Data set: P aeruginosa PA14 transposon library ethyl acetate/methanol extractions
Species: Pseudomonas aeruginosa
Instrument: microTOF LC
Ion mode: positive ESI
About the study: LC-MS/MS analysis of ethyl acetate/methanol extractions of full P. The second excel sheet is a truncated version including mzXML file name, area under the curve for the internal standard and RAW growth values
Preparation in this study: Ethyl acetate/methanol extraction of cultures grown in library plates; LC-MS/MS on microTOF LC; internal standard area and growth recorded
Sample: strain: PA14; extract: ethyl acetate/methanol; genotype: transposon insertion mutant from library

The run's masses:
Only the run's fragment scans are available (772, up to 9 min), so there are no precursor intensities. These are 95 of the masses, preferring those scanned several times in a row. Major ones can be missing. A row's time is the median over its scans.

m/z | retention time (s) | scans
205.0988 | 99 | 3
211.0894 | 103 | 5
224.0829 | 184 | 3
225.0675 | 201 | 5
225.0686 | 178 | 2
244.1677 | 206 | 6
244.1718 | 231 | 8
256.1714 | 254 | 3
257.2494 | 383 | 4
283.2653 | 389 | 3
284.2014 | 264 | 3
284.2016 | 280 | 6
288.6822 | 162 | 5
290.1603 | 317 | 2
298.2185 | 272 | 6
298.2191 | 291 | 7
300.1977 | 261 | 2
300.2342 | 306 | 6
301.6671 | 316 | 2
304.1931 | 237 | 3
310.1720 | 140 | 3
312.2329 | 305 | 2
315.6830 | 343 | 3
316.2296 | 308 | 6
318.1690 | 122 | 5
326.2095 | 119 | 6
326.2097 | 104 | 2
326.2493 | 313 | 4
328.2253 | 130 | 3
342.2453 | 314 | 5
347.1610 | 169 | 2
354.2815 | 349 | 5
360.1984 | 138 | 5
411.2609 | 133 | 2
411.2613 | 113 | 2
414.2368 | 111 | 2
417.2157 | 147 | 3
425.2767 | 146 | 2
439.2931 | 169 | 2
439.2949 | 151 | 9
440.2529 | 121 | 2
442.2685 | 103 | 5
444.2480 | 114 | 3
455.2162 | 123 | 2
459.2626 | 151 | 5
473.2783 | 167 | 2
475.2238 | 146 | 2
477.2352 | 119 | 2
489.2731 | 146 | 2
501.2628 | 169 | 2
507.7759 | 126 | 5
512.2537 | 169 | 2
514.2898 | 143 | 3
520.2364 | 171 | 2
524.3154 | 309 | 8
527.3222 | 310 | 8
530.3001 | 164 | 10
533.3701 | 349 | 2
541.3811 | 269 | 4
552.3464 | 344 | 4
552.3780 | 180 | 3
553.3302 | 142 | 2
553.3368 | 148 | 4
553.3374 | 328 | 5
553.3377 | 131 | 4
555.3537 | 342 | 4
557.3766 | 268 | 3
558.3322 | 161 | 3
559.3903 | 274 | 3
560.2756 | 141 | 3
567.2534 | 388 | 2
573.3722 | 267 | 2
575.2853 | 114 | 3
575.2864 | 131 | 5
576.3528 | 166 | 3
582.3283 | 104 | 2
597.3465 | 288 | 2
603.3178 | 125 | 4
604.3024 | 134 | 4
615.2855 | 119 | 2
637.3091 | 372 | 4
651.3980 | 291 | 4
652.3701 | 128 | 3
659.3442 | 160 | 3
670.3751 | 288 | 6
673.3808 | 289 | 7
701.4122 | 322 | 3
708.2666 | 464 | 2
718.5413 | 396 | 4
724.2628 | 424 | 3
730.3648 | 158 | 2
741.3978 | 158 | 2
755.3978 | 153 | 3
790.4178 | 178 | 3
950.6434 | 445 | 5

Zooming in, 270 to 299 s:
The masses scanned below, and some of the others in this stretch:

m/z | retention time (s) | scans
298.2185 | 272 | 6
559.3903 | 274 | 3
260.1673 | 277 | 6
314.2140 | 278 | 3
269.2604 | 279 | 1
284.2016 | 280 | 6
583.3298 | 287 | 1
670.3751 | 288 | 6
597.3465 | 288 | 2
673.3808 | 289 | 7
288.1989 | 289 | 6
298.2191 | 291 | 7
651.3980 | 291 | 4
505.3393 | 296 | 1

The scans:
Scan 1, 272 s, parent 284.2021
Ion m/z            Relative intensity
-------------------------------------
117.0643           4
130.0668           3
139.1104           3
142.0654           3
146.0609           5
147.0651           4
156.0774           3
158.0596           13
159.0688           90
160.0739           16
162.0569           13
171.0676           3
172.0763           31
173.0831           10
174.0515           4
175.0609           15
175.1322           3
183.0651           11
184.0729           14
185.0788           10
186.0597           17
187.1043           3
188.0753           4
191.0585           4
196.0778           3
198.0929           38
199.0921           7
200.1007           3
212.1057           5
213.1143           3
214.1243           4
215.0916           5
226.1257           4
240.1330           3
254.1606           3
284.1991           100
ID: Likely formula C19H25NO ([M+H]+, ion C19H26NO+).
Structure candidates for C19H25NO [M+H]+, most likely first: CCCCCCCCC=Cc1cc(=O)c2ccccc2[nH]1 (in silico) (0.13); 3-methyl-2-[(E)-non-1-enyl]-1H-quinolin-4-one, CCCCCCCC=Cc1[nH]c2ccccc2c(=O)c1C (0.03); other (0.84)
Fragment ions: 284.1991 = C19H26NO+ precursor; 214.1243 = C14H16NO+ (C5H10 lost); 212.1057 = C14H14NO+ (C5H12 lost); 198.0929 = C13H12NO+ (C6H14 lost); 172.0763 = C11H10NO+; 158.0596 = C10H8NO+; 146.0609 = C9H8NO+

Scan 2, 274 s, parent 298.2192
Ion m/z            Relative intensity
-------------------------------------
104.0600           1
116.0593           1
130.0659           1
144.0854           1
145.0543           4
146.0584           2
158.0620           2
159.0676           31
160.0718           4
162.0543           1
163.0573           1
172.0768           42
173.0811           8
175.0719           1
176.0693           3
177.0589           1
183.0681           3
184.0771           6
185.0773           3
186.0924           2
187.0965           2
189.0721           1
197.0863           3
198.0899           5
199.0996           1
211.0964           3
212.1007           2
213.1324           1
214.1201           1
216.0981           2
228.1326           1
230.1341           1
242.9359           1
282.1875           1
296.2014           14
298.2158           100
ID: Tentatively CCCCCCCCC=CCc1cc(=O)c2ccccc2[nH]1 or a related isomer (C20H27NO, [M+H]+). Class: Quinolines and derivatives.
Fragment ions: 298.2158 = C20H28NO+ precursor; 198.0899 = C13H12NO+; 186.0924 = C12H12NO+; 184.0771 = C12H10NO+; 172.0768 = C11H10NO+

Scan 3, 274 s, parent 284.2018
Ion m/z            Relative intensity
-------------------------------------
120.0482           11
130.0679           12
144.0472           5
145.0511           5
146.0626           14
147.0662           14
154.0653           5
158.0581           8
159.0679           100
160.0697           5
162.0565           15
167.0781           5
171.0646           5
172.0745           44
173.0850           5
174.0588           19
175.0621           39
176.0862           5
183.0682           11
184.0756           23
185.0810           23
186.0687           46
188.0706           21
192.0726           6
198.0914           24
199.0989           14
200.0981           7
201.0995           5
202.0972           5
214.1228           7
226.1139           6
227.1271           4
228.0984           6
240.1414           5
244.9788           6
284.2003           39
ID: Likely formula C19H25NO ([M+H]+, ion C19H26NO+).
Fragment ions: 284.2003 = C19H26NO+ precursor; 214.1228 = C14H16NO+ (C5H10 lost); 198.0914 = C13H12NO+ (C6H14 lost); 184.0756 = C12H10NO+; 172.0745 = C11H10NO+; 154.0653 = C11H8N+

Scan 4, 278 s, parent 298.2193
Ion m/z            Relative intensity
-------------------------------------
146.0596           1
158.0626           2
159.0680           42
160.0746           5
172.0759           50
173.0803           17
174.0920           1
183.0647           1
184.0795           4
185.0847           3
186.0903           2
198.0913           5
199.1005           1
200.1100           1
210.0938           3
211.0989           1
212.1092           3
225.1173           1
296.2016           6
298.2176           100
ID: Tentatively CCCCCCCCC=CCc1cc(=O)c2ccccc2[nH]1 or a related isomer (C20H27NO, [M+H]+). Class: Quinolines and derivatives.
Fragment ions: 298.2176 = C20H28NO+ precursor; 212.1092 = C14H14NO+ (C6H14 lost); 198.0913 = C13H12NO+; 186.0903 = C12H12NO+; 172.0759 = C11H10NO+; 160.0746 = C10H10NO+

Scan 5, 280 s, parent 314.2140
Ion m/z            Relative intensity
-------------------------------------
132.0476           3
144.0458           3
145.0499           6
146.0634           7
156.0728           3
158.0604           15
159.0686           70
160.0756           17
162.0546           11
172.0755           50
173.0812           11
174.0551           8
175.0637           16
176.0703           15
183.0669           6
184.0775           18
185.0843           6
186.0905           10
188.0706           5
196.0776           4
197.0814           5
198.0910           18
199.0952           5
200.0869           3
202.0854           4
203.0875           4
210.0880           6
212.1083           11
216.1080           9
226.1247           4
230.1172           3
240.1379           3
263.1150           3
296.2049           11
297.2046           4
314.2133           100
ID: Likely formula C20H27NO2 ([M+H]+, ion C20H28NO2+).
Fragment ions: 314.2133 = C20H28NO2+ precursor; 240.1379 = C16H18NO+ (C4H10O lost); 230.1172 = C14H16NO2+ (C6H12 lost); 226.1247 = C15H16NO+ (C5H12O lost); 212.1083 = C14H14NO+; 202.0854 = C12H12NO2+; 198.0910 = C13H12NO+; 188.0706 = C11H10NO2+; 186.0905 = C12H12NO+; 184.0775 = C12H10NO+; 176.0703 = C10H10NO2+; 174.0551 = C10H8NO2+; 172.0755 = C11H10NO+; 162.0546 = C9H8NO2+; 160.0756 = C10H10NO+; 158.0604 = C10H8NO+; 144.0458 = C9H6NO+

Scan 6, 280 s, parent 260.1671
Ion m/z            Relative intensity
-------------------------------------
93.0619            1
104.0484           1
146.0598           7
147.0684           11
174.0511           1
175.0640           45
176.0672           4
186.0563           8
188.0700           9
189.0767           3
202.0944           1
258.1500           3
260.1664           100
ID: Likely formula C16H21NO2 ([M+H]+, ion C16H22NO2+).
Structure candidates for C16H21NO2 [M+H]+, most likely first: 2-heptyl-3-hydroxy-4(1H)-Quinolone, CCCCCCCc1nc2ccccc2c(O)c1O (0.39); other (0.61)
Fragment ions: 260.1664 = C16H22NO2+ precursor; 188.0700 = C11H10NO2+ (C5H12 lost); 146.0598 = C9H8NO+

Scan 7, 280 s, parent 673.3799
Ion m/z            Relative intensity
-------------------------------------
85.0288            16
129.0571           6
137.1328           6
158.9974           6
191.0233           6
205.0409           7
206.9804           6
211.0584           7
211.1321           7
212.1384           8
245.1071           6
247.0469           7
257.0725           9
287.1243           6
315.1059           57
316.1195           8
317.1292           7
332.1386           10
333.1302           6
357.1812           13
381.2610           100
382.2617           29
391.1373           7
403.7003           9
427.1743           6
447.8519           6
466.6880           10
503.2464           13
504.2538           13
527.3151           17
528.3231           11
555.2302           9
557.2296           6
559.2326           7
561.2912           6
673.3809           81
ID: Tentative composition C32H58NaO13+.
Structure candidates for C32H58O13 [M+Na]+, most likely first: Rha-Rha-C10-C10, CCCCCCCC(CC(=O)O)OC(=O)CC(CCCCCCC)OC1OC(C)C(O)C(O)C1OC1OC(C)C(O)C(O)C1O (0.38); other (0.62)
Fragment ions: 673.3809 = C32H58NaO13+ precursor; 559.2326 = C24H40NaO13+; 527.3151 = C26H48NaO9+; 427.1743 = C15H32NaO12+; 247.0469 = C9H11O8+; 137.1328 = C10H17+; 85.0288 = C4H5O2+

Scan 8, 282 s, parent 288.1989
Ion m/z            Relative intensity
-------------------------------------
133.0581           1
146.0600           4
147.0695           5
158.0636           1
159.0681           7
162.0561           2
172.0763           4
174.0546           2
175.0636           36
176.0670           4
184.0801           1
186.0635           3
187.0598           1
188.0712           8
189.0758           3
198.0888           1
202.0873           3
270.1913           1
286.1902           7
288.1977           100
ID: Tentative composition C18H26NO2+. A better scan would help confirm this.
Fragment ions: 202.0873 = C12H12NO2+ (C6H14 lost); 188.0712 = C11H10NO2+; 174.0546 = C10H8NO2+; 172.0763 = C11H10NO+; 162.0561 = C9H8NO2+; 146.0600 = C9H8NO+

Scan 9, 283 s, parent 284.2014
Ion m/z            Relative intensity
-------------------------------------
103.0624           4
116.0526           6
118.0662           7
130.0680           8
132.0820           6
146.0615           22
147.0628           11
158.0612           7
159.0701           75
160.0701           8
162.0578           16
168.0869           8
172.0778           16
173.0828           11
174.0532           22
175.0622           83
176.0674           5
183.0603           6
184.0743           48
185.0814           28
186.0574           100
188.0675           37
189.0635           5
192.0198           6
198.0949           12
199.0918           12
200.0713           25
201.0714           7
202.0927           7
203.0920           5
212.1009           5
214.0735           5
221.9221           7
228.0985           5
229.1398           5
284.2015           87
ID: Reads as calcium adduct ion (CaC13H30N3O+).

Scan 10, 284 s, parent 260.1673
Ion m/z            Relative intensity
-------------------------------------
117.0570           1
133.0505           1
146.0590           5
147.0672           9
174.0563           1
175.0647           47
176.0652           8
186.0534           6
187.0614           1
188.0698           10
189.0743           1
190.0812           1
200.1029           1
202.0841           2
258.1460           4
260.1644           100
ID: Likely formula C16H21NO2 ([M+H]+, ion C16H22NO2+).
Structure candidates for C16H21NO2 [M+H]+, most likely first: 2-heptyl-3-hydroxy-4(1H)-Quinolone, CCCCCCCc1nc2ccccc2c(O)c1O (0.25); other (0.75)
Fragment ions: 260.1644 = C16H22NO2+ precursor; 188.0698 = C11H10NO2+ (C5H12 lost); 146.0590 = C9H8NO+

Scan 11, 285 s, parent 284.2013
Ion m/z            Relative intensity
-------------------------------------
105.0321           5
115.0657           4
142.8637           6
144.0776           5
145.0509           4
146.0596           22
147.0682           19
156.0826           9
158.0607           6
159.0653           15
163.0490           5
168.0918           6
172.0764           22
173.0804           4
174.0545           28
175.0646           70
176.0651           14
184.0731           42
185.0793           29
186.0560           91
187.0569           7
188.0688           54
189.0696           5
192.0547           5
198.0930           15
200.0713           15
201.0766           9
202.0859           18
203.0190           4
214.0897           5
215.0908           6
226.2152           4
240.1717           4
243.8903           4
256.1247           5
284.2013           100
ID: Reads as calcium adduct ion (CaC13H30N3O+).

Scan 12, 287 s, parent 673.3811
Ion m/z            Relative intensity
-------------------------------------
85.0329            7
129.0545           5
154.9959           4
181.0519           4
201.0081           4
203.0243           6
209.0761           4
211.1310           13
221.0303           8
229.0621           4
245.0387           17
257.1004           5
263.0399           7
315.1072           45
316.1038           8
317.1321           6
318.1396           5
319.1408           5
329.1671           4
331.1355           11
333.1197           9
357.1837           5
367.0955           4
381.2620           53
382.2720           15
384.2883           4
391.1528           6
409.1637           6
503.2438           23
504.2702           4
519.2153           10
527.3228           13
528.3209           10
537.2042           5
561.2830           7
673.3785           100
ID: Tentative composition C32H58NaO13+.
Structure candidates for C32H58O13 [M+Na]+, most likely first: Rha-Rha-C10-C10, CCCCCCCC(CC(=O)O)OC(=O)CC(CCCCCCC)OC1OC(C)C(O)C(O)C1OC1OC(C)C(O)C(O)C1O (0.38); CCCCCCCC(CC(=O)O)OC(=O)CC(CCCCCCC)OC1OC(C)C(O)C(OC2OC(C)C(O)C(O)C2O)C1O (0.04); CCCCCC(C)C(CC(=O)O)OC(=O)CC(OC1OC(C)C(O)C(O)C1OC1OC(C)C(O)C(O)C1O)C(C)CCCCC (0.04); other (0.54)
Fragment ions: 673.3785 = C32H58NaO13+ precursor; 561.2830 = C25H46NaO12+; 409.1637 = C15H30NaO11+; 391.1528 = C15H28NaO10+; 333.1197 = C14H21O9+; 319.1408 = C14H23O8+; 221.0303 = C7H9O8+; 209.0761 = C9H14NaO4+; 129.0545 = C6H9O3+

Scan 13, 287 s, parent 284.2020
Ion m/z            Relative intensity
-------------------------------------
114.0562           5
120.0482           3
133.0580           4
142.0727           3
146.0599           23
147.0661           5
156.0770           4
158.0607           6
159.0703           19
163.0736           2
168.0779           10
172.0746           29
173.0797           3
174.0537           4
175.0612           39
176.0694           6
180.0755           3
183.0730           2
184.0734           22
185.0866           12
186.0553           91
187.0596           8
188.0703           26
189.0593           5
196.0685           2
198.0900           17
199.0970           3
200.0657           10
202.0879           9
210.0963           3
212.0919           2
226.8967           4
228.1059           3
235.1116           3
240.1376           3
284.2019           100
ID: Reads as calcium adduct ion (CaC13H30N3O+).

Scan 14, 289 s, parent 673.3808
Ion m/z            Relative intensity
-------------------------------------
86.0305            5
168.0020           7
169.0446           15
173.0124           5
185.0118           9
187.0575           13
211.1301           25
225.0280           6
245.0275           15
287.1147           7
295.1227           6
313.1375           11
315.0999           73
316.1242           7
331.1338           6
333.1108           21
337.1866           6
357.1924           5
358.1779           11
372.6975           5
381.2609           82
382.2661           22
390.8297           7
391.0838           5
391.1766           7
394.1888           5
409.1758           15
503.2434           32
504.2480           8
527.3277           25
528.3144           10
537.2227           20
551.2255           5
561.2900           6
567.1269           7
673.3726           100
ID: Tentatively Rha-Rha-C10-C10, CCCCCCCC(CC(=O)O)OC(=O)CC(CCCCCCC)OC1OC(C)C(O)C(O)C1OC1OC(C)C(O)C(O)C1O or a related isomer (C32H58O13, [M+Na]+). A better scan would help confirm this.
Fragment ions: 673.3726 = C32H58NaO13+ precursor; 391.1766 = C14H31O12+; 391.0838 = C13H20NaO12+; 337.1866 = C15H29O8+; 287.1147 = C13H19O7+; 211.1301 = C10H20NaO3+; 187.0575 = C6H12NaO5+

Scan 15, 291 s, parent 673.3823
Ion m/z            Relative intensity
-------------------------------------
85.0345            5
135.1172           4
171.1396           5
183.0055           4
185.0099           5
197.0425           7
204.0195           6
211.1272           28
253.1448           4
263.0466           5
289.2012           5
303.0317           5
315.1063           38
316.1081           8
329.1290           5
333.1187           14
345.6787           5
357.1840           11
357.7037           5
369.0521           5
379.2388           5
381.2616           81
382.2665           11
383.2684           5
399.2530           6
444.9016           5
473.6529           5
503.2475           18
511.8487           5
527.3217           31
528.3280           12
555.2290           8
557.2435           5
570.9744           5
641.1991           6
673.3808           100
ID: Tentatively Rha-Rha-C10-C10, CCCCCCCC(CC(=O)O)OC(=O)CC(CCCCCCC)OC1OC(C)C(O)C(O)C1OC1OC(C)C(O)C(O)C1O or a related isomer (C32H58O13, [M+Na]+). Class: Fatty Acyls.
Fragment ions: 673.3808 = C32H58NaO13+ precursor; 289.2012 = C15H29O5+; 253.1448 = C14H21O4+; 185.0099 = C7H5O6+; 171.1396 = C10H19O2+; 135.1172 = C10H15+

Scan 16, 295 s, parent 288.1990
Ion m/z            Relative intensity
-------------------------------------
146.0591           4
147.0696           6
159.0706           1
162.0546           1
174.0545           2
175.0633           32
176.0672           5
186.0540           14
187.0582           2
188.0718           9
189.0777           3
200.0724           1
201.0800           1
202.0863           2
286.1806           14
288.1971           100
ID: Reads as magnesium adduct ion (MgC14H29N2ONa+).

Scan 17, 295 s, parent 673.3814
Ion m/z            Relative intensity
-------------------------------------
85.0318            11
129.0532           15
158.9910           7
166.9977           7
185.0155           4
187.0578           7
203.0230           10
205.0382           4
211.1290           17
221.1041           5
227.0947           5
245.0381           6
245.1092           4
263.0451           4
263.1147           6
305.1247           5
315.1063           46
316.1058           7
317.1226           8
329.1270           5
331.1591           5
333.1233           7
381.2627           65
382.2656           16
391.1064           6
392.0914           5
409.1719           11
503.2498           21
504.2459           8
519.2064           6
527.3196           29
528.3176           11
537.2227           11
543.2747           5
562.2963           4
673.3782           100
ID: Tentatively Rha-Rha-C10-C10, CCCCCCCC(CC(=O)O)OC(=O)CC(CCCCCCC)OC1OC(C)C(O)C(O)C1OC1OC(C)C(O)C(O)C1O or a related isomer (C32H58O13, [M+Na]+). Class: Fatty Acyls.
Fragment ions: 673.3782 = C32H58NaO13+ precursor; 543.2747 = C25H44NaO11+; 527.3196 = C26H48NaO9+; 519.2064 = C21H36NaO13+; 331.1591 = C12H27O10+; 305.1247 = C13H21O8+; 263.1147 = C11H19O7+; 221.1041 = C9H17O6+; 211.1290 = C10H20NaO3+; 187.0578 = C6H12NaO5+

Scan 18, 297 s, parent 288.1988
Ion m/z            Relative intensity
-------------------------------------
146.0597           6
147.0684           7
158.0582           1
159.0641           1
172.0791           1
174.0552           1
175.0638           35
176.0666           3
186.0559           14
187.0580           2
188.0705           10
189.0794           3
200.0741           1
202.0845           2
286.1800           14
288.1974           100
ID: Reads as calcium adduct ion (CaC17H30N+).

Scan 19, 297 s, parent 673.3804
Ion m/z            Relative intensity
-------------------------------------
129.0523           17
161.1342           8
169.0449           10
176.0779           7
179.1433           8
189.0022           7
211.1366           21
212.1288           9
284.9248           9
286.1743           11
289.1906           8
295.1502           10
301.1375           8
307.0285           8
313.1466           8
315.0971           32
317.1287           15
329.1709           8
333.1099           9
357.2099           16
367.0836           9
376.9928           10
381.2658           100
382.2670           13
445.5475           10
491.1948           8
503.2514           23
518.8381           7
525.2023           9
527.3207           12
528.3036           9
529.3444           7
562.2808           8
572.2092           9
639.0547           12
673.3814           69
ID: Tentative composition C32H58NaO13+.
Structure candidates for C32H58O13 [M+Na]+, most likely first: Rha-Rha-C10-C10, CCCCCCCC(CC(=O)O)OC(=O)CC(CCCCCCC)OC1OC(C)C(O)C(O)C1OC1OC(C)C(O)C(O)C1O (0.38); CCCCCCCC(CC(=O)O)OC(=O)CC(CCCCCCC)OC1OC(C)C(O)C(OC2OC(C)C(O)C(O)C2O)C1O (0.08); other (0.54)
Fragment ions: 673.3814 = C32H58NaO13+ precursor; 381.2658 = C22H37O5+; 179.1433 = C12H19O+; 161.1342 = C12H17+; 129.0523 = C4H10NaO3+

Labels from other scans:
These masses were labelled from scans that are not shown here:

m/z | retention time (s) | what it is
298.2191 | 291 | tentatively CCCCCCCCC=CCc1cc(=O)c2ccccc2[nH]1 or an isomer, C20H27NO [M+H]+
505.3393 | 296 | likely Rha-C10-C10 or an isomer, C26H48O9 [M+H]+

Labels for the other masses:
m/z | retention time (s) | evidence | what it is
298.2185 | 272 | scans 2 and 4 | tentatively CCCCCCCCC=CCc1cc(=O)c2ccccc2[nH]1 or an isomer, C20H27NO [M+H]+
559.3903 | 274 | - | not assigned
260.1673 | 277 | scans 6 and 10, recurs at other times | probably C16H21NO2 [M+H]+ (perhaps background, or a peak's tail)
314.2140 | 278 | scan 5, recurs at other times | probably C20H27NO2 [M+H]+ (perhaps background, or a peak's tail)
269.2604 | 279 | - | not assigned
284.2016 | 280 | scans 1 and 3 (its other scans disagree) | probably C19H25NO [M+H]+
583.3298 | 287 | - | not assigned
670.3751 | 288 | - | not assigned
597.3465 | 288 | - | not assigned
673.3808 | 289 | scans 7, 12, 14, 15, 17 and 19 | tentatively Rha-Rha-C10-C10 or an isomer, C32H58O13 [M+Na]+
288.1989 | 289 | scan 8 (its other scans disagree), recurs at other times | tentatively C18H26NO2+ (perhaps background, or a peak's tail)
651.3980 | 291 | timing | probably [M+H]+ of the molecule that gives 673.3808 (tentatively Rha-Rha-C10-C10 or an isomer)

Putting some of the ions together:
- At 289 s, 2 masses probably come from one molecule, tentatively Rha-Rha-C10-C10 or an isomer (C32H58O13): 673.3808 [M+Na]+ and 651.3980 [M+H]+.